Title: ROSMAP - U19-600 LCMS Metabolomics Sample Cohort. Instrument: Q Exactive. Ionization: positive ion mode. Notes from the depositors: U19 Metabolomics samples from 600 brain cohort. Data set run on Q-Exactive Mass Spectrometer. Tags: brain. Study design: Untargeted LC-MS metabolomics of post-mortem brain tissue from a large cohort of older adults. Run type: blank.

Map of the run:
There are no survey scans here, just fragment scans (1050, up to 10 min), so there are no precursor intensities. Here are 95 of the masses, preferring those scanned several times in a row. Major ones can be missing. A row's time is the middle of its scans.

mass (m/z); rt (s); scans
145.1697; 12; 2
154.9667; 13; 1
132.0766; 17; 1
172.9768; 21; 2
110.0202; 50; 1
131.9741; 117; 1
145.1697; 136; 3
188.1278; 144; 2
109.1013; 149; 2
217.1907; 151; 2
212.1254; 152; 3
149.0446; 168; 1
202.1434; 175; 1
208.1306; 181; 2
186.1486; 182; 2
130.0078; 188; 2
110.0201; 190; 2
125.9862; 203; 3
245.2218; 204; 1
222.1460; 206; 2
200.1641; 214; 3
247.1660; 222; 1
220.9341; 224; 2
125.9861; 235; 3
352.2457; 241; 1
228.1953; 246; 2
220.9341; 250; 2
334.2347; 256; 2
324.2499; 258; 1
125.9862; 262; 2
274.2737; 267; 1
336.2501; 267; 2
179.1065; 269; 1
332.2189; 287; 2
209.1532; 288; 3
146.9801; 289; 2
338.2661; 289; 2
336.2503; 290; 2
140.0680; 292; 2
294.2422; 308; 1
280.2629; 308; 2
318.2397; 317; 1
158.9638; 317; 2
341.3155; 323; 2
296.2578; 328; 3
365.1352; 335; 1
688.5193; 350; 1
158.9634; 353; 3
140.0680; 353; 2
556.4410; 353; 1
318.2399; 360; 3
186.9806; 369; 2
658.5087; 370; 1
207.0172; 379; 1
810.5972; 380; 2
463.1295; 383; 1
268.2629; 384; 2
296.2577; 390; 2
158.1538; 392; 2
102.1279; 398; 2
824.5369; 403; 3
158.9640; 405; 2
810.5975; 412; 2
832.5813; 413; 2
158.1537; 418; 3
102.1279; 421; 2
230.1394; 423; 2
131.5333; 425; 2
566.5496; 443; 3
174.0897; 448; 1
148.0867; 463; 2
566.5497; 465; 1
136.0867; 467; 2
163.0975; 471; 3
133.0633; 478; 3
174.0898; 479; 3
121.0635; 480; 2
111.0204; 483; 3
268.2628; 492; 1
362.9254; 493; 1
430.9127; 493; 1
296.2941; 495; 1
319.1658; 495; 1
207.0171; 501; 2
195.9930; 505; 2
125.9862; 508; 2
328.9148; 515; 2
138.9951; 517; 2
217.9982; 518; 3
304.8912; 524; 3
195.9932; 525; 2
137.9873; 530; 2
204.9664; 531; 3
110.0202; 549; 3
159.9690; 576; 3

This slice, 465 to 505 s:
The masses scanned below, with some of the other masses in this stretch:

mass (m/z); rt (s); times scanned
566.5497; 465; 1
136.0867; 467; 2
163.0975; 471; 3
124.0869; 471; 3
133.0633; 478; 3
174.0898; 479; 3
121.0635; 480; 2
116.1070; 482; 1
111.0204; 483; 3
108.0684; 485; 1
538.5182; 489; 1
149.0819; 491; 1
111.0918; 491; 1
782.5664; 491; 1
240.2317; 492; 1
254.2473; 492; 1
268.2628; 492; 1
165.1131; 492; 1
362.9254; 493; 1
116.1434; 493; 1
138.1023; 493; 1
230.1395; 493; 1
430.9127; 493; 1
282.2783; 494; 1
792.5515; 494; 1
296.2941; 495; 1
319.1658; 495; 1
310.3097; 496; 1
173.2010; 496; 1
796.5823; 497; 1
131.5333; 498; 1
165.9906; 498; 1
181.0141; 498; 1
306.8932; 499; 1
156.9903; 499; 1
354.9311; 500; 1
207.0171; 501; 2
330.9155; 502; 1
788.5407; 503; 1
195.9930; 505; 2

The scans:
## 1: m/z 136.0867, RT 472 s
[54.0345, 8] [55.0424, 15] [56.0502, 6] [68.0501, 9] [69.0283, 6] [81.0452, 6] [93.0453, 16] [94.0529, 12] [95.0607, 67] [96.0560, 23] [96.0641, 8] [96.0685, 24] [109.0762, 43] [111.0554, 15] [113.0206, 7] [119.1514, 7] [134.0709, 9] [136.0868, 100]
The ion is C7H10N3+.
Peaks: 136.0868 = precursor; 109.0762 = C6H9N2+ loss of HCN; 96.0560 = C4H6N3+ loss of C3H4; 95.0607 = C5H7N2+ loss of C2H3N; 94.0529 = C5H6N2+•; 93.0453 = C5H5N2+ loss of C2H5N; 81.0452 = C4H5N2+ loss of C3H5N; 68.0501 = C4H6N+ loss of C3H4N2; 56.0502 = C3H6N+ loss of C4H4N2; 54.0345 = C3H4N+ loss of C4H6N2

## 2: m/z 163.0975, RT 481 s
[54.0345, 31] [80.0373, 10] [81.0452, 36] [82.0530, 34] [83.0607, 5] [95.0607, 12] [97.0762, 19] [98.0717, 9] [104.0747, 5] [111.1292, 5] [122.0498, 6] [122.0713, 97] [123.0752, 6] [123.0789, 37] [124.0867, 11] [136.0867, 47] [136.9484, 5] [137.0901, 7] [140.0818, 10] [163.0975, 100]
The ion is C8H11N4+.
Peaks: 163.0975 = precursor; 136.0867 = C7H10N3+ loss of HCN; 124.0867 = C6H10N3+ loss of C2HN; 123.0789 = C6H9N3+•; 122.0713 = C6H8N3+ loss of C2H3N; 98.0717 = C4H8N3+ loss of C4H3N; 97.0762 = C5H9N2+ loss of C3H2N2; 95.0607 = C5H7N2+ loss of C3H4N2; 83.0607 = C4H7N2+ loss of C4H4N2; 81.0452 = C4H5N2+ loss of C4H6N2; 80.0373 = C4H4N2+•; 54.0345 = C3H4N+ loss of C5H7N3

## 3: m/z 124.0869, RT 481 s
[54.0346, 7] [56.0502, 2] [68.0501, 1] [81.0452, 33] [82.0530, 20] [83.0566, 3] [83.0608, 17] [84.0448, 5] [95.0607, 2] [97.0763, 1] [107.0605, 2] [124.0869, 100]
The ion is C6H10N3+.
Peaks: 124.0869 = precursor; 107.0605 = C6H7N2+ loss of NH3; 95.0607 = C5H7N2+ loss of CH3N; 83.0608 = C4H7N2+ loss of C2H3N; 81.0452 = C4H5N2+ loss of C2H5N; 68.0501 = C4H6N+ loss of C2H4N2; 56.0502 = C3H6N+ loss of C3H4N2; 54.0346 = C3H4N+ loss of C3H6N2

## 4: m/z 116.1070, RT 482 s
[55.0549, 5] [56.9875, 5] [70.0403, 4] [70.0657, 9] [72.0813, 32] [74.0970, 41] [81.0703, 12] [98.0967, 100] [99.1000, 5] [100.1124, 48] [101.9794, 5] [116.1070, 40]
The ion is C6H14NO+. Class: Organooxygen compounds.
Peaks: 116.1070 = precursor; 98.0967 = C6H12N+ loss of H2O; 81.0703 = C6H9+ loss of H2O + NH3; 74.0970 = C4H12N+ loss of C2H2O; 72.0813 = C4H10N+ loss of C2H4O; 70.0657 = C4H8N+ loss of C2H6O; 55.0549 = C4H7+ loss of C2H7NO

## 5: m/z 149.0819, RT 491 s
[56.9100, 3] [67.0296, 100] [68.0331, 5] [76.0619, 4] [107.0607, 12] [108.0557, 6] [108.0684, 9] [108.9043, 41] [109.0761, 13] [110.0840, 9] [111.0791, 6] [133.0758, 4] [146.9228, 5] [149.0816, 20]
Likely formula C7H8N4 ([M+H]+, ion C7H9N4+).
Chance of each structure for C7H8N4 [M+H]+: (2,6-dimethylpyrimidin-4-yl)cyanamide, Cc1cc(NC#N)nc(C)n1: 39%; (4,6-Dimethylpyrimidin-2-yl)cyanamide, Cc1cc(C)nc(NC#N)n1: 28%; 5,7-dimethyl-[1,2,4]triazolo[1,5-a]pyrimidine, Cc1cc(C)n2ncnc2n1: 6%; other: 27%
Peaks: 149.0816 = precursor; 109.0761 = C6H9N2+ loss of CN2; 108.0557 = C5H6N3+ loss of C2H3N; 107.0607 = C6H7N2+ loss of CH2N2; 67.0296 = C3H3N2+ loss of C4H6N2

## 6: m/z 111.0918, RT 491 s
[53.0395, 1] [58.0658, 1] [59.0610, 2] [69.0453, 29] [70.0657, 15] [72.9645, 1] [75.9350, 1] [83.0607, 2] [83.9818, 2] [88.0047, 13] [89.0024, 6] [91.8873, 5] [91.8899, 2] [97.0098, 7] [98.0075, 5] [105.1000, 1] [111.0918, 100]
The ion is C6H11N2+.
Peaks: 111.0918 = precursor; 83.0607 = C4H7N2+ loss of C2H4; 70.0657 = C4H8N+ loss of C2H3N; 69.0453 = C3H5N2+ loss of C3H6; 59.0610 = C2H7N2+ loss of C4H4; 58.0658 = C3H8N+ loss of C3H3N; 53.0395 = C4H5+ loss of C2H6N2

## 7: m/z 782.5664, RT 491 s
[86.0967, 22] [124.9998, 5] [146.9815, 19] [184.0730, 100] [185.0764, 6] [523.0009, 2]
The ion is C42H82NNaO8P+. Class: Glycerophospholipids.
Peaks: 146.9815 = C2H5NaO4P+; 86.0967 = C5H12N+

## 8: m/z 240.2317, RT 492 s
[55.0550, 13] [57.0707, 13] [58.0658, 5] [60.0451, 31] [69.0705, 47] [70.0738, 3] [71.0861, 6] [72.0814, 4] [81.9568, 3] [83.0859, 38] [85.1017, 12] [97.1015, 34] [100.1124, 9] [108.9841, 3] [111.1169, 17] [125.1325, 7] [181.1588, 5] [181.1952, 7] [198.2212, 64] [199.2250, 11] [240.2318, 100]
The ion is C15H30NO+.
Peaks: 240.2318 = precursor; 198.2212 = C13H28N+ loss of C2H2O; 181.1952 = C13H25+ loss of C2H5NO; 181.1588 = C12H21O+ loss of C3H9N; 125.1325 = C9H17+ loss of C6H13NO; 111.1169 = C8H15+ loss of C7H15NO; 100.1124 = C6H14N+ loss of C9H16O; 97.1015 = C7H13+ loss of C8H17NO; 85.1017 = C6H13+ loss of C9H17NO; 83.0859 = C6H11+ loss of C9H19NO; 72.0814 = C4H10N+ loss of C11H20O; 71.0861 = C5H11+ loss of C10H19NO; 69.0705 = C5H9+ loss of C10H21NO; 60.0451 = C2H6NO+ loss of C13H24; 58.0658 = C3H8N+ loss of C12H22O; 57.0707 = C4H9+ loss of C11H21NO; 55.0550 = C4H7+ loss of C11H23NO

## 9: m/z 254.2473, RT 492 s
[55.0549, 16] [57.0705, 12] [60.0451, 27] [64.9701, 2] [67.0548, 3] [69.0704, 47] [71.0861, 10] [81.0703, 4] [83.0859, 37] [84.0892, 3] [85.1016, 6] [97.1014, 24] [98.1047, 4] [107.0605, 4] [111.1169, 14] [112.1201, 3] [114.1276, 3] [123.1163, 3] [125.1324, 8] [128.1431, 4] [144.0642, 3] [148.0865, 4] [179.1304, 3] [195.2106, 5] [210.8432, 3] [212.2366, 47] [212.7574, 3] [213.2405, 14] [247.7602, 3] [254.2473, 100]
The ion is C16H32NO+. Possibly formed in the source.
Peaks: 254.2473 = precursor; 212.2366 = C14H30N+ loss of C2H2O; 195.2106 = C14H27+ loss of C2H5NO; 128.1431 = C8H18N+ loss of C8H14O; 125.1324 = C9H17+ loss of C7H15NO; 123.1163 = C9H15+ loss of C7H17NO; 114.1276 = C7H16N+ loss of C9H16O; 111.1169 = C8H15+ loss of C8H17NO; 97.1014 = C7H13+ loss of C9H19NO; 85.1016 = C6H13+ loss of C10H19NO; 83.0859 = C6H11+ loss of C10H21NO; 81.0703 = C6H9+ loss of C10H23NO; 71.0861 = C5H11+ loss of C11H21NO; 69.0704 = C5H9+ loss of C11H23NO; 67.0548 = C5H7+ loss of C11H25NO; 60.0451 = C2H6NO+ loss of C14H26; 57.0705 = C4H9+ loss of C12H23NO; 55.0549 = C4H7+ loss of C12H25NO

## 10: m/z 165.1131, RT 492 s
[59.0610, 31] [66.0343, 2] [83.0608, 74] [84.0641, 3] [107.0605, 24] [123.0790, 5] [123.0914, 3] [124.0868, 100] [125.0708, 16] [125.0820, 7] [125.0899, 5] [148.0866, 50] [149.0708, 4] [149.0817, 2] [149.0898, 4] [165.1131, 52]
The ion is C8H13N4+.
Peaks: 165.1131 = precursor; 148.0866 = C8H10N3+ loss of NH3; 125.0820 = C5H9N4+ loss of C3H4; 124.0868 = C6H10N3+ loss of C2H3N; 107.0605 = C6H7N2+ loss of C2H6N2; 83.0608 = C4H7N2+ loss of C4H6N2; 59.0610 = C2H7N2+ loss of C6H6N2

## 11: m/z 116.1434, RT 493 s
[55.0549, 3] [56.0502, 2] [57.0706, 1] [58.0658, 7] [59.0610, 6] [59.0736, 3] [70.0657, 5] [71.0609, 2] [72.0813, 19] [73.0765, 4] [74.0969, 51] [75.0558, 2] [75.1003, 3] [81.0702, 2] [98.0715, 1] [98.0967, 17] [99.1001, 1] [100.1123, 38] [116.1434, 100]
The ion is C7H18N+. Class: Organonitrogen compounds.
Chance of each structure for C7H17N [M+H]+: Tuaminoheptane, CCCCCC(C)N: 6%; CCCN(CC)CC: 4%; other: 90%
Peaks: 116.1434 = precursor; 100.1123 = C6H14N+ loss of CH4; 74.0969 = C4H12N+ loss of C3H6; 72.0813 = C4H10N+ loss of C3H8; 58.0658 = C3H8N+ loss of C4H10; 55.0549 = C4H7+

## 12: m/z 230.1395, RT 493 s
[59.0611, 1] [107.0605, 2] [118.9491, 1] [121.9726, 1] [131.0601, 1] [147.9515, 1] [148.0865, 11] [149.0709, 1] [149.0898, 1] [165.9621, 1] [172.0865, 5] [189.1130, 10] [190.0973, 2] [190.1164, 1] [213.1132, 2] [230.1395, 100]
The ion is C12H16N5+.
Peaks: 230.1395 = precursor; 213.1132 = C12H13N4+ loss of NH3; 189.1130 = C10H13N4+ loss of C2H3N; 172.0865 = C10H10N3+ loss of C2H6N2; 148.0865 = C8H10N3+ loss of C4H6N2; 131.0601 = C8H7N2+ loss of C4H9N3; 107.0605 = C6H7N2+ loss of C6H9N3; 59.0611 = C2H7N2+ loss of C10H9N3

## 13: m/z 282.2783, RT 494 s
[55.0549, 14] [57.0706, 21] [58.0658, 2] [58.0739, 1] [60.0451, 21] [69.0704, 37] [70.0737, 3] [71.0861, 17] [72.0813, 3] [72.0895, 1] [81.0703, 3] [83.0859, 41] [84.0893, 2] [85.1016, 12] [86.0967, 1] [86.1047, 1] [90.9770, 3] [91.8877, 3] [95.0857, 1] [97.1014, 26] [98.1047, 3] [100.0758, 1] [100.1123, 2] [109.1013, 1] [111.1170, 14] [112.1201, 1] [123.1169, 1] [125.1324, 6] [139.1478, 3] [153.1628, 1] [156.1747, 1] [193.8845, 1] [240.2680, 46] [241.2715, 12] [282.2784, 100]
The ion is C18H36NO+.
Chance of each structure: N-[(E)-hexadec-2-enyl]acetamide, CCCCCCCCCCCCCC=CCNC(C)=O as [M+H]+: 27%; N-[(2S,3R)-3-hydroxyhexadecan-2-yl]acetamide, CCCCCCCCCCCCCC(O)C(C)NC(C)=O as [M+H-H2O]+: 8%; other: 65%
Peaks: 282.2784 = precursor; 240.2680 = C16H34N+ loss of C2H2O; 139.1478 = C10H19+ loss of C8H17NO; 125.1324 = C9H17+ loss of C9H19NO; 111.1170 = C8H15+ loss of C10H21NO; 97.1014 = C7H13+ loss of C11H23NO; 85.1016 = C6H13+ loss of C12H23NO; 83.0859 = C6H11+ loss of C12H25NO; 81.0703 = C6H9+; 72.0813 = C4H10N+; 71.0861 = C5H11+; 69.0704 = C5H9+; 60.0451 = C2H6NO+; 58.0658 = C3H8N+; 57.0706 = C4H9+; 55.0549 = C4H7+

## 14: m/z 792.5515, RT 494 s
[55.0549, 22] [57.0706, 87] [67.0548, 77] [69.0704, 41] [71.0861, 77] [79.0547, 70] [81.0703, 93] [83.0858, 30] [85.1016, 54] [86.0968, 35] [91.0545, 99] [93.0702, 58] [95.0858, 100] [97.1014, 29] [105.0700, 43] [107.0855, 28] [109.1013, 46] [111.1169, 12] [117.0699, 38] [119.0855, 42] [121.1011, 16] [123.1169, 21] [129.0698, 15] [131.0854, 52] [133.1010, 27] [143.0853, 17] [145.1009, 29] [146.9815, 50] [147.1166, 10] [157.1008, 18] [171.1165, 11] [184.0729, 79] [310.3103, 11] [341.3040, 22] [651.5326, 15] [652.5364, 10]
The ion is C45H79NO8P+. Class: Glycerophospholipids.
Peaks: 341.3040 = C21H41O3+; 310.3103 = C20H40NO+; 184.0729 = C5H15NO4P+; 171.1165 = C13H15+; 157.1008 = C12H13+; 147.1166 = C11H15+; 145.1009 = C11H13+; 143.0853 = C11H11+; 133.1010 = C10H13+; 131.0854 = C10H11+; 129.0698 = C10H9+; 123.1169 = C9H15+; 121.1011 = C9H13+; 119.0855 = C9H11+; 117.0699 = C9H9+; 111.1169 = C8H15+; 109.1013 = C8H13+; 107.0855 = C8H11+; 105.0700 = C8H9+; 97.1014 = C7H13+; 95.0858 = C7H11+; 93.0702 = C7H9+; 91.0545 = C7H7+; 86.0968 = C5H12N+; 85.1016 = C6H13+; 83.0858 = C6H11+; 81.0703 = C6H9+; 79.0547 = C6H7+; 71.0861 = C5H11+; 69.0704 = C5H9+; 67.0548 = C5H7+; 57.0706 = C4H9+; 55.0549 = C4H7+

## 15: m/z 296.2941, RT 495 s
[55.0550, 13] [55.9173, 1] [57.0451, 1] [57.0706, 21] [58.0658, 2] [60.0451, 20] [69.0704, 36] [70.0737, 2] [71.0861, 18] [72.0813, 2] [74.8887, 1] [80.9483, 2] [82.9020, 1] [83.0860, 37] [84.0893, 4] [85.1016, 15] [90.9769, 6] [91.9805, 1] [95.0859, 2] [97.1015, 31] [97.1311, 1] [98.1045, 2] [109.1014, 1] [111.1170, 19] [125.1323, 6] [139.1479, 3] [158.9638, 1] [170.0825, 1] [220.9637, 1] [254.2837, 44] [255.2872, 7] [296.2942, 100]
The ion is C19H38NO+.
Peaks: 296.2942 = precursor; 254.2837 = C17H36N+ loss of C2H2O; 139.1479 = C10H19+ loss of C9H19NO; 125.1323 = C9H17+ loss of C10H21NO; 111.1170 = C8H15+ loss of C11H23NO; 97.1015 = C7H13+ loss of C12H25NO; 85.1016 = C6H13+; 83.0860 = C6H11+; 72.0813 = C4H10N+; 71.0861 = C5H11+; 69.0704 = C5H9+; 60.0451 = C2H6NO+; 58.0658 = C3H8N+; 57.0706 = C4H9+; 55.0550 = C4H7+

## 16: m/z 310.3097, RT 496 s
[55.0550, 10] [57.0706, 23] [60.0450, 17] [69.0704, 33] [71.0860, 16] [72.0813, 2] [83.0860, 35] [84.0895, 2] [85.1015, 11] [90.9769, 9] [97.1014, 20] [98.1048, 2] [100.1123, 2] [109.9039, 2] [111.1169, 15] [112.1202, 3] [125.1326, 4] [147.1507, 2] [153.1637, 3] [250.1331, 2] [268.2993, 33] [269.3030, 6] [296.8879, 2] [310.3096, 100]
The ion is C20H40NO+.
Peaks: 310.3096 = precursor; 268.2993 = C18H38N+ loss of C2H2O; 153.1637 = C11H21+ loss of C9H19NO; 125.1326 = C9H17+ loss of C11H23NO; 111.1169 = C8H15+ loss of C12H25NO; 100.1123 = C6H14N+; 97.1014 = C7H13+; 85.1015 = C6H13+; 83.0860 = C6H11+; 72.0813 = C4H10N+; 71.0860 = C5H11+; 69.0704 = C5H9+; 60.0450 = C2H6NO+; 57.0706 = C4H9+; 55.0550 = C4H7+

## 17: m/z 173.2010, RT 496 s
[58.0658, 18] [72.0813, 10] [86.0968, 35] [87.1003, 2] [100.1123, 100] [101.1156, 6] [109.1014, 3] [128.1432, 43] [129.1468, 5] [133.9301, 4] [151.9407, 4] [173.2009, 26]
Likely formula C10H24N2 ([M+H]+, ion C10H25N2+). Class: Organonitrogen compounds.
Chance of each structure for C10H24N2 [M+H]+: 1-N,1-N,3-N-triethylbutane-1,3-diamine, CCNC(C)CCN(CC)CC: 11%; other: 89%
Peaks: 173.2009 = precursor; 128.1432 = C8H18N+ loss of C2H7N; 100.1123 = C6H14N+ loss of C4H11N; 86.0968 = C5H12N+ loss of C5H13N; 72.0813 = C4H10N+ loss of C6H15N; 58.0658 = C3H8N+ loss of C7H17N

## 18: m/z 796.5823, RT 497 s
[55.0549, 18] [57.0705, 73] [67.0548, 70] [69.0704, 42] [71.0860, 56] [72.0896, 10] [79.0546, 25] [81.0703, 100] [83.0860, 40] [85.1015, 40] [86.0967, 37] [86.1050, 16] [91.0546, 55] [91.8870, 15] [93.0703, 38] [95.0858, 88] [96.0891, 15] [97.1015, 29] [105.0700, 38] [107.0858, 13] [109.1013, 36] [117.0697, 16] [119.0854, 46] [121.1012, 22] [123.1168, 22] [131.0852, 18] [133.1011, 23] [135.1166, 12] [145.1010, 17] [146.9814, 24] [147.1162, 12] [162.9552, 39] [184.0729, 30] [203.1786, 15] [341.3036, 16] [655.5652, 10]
The ion is C45H83NO8P+. Class: Glycerophospholipids.
Peaks: 655.5652 = C43H75O4+ loss of C2H8NO4P; 184.0729 = C5H15NO4P+; 147.1162 = C11H15+; 145.1010 = C11H13+; 135.1166 = C10H15+; 133.1011 = C10H13+; 131.0852 = C10H11+; 123.1168 = C9H15+; 121.1012 = C9H13+; 119.0854 = C9H11+; 117.0697 = C9H9+; 109.1013 = C8H13+; 107.0858 = C8H11+; 105.0700 = C8H9+; 97.1015 = C7H13+; 95.0858 = C7H11+; 93.0703 = C7H9+; 91.0546 = C7H7+; 86.0967 = C5H12N+; 85.1015 = C6H13+; 83.0860 = C6H11+; 81.0703 = C6H9+; 79.0546 = C6H7+; 71.0860 = C5H11+; 69.0704 = C5H9+; 67.0548 = C5H7+; 57.0705 = C4H9+; 55.0549 = C4H7+

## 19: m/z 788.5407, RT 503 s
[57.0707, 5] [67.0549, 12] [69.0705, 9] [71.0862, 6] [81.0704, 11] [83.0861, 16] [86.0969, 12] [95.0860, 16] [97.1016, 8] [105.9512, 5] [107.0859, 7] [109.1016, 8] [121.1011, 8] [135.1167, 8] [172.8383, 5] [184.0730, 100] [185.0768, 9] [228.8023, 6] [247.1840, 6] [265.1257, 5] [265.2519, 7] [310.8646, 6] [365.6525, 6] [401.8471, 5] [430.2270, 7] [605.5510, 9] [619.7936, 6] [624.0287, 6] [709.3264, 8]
Likely formula C42H78NO10P ([M+H]+, ion C42H79NO10P+). Class: Glycerophospholipids.
Peaks: 605.5510 = C39H73O4+ loss of C3H6NO6P; 265.2519 = C18H33O+; 184.0730 = C5H15NO4P+; 135.1167 = C10H15+; 121.1011 = C9H13+; 109.1016 = C8H13+; 107.0859 = C8H11+; 97.1016 = C7H13+; 95.0860 = C7H11+; 86.0969 = C5H12N+; 83.0861 = C6H11+; 81.0704 = C6H9+; 71.0862 = C5H11+; 69.0705 = C5H9+; 67.0549 = C5H7+; 57.0707 = C4H9+

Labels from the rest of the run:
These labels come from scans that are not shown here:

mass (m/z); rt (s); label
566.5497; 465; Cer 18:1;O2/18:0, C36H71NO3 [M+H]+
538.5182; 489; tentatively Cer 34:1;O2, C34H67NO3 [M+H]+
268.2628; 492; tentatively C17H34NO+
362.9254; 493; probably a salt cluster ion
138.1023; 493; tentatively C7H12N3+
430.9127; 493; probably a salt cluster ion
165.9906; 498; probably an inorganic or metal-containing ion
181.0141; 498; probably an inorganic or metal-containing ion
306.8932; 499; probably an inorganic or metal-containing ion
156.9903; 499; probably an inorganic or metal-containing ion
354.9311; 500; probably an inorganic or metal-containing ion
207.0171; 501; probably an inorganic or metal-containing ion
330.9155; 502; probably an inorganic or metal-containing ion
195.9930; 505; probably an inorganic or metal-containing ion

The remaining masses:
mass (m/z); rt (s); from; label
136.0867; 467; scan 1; C7H10N3+
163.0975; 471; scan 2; C8H11N4+
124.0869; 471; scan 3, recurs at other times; C6H10N3+ (perhaps background, or a peak's tail)
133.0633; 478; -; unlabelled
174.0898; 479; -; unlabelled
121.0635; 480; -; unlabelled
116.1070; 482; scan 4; C6H14NO+
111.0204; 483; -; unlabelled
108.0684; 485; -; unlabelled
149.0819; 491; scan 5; probably C7H8N4 [M+H]+
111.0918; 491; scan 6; C6H11N2+
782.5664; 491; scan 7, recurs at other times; C42H82NNaO8P+ (perhaps background, or a peak's tail)
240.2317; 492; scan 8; C15H30NO+
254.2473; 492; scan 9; C16H32NO+
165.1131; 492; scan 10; C8H13N4+
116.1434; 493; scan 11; C7H18N+
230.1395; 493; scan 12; C12H16N5+
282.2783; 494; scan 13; C18H36NO+
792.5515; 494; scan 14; C45H79NO8P+
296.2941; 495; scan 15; C19H38NO+
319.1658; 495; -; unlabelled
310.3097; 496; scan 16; C20H40NO+
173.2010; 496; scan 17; probably C10H24N2 [M+H]+
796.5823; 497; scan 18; C45H83NO8P+
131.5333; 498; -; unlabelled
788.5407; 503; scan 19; probably C42H78NO10P [M+H]+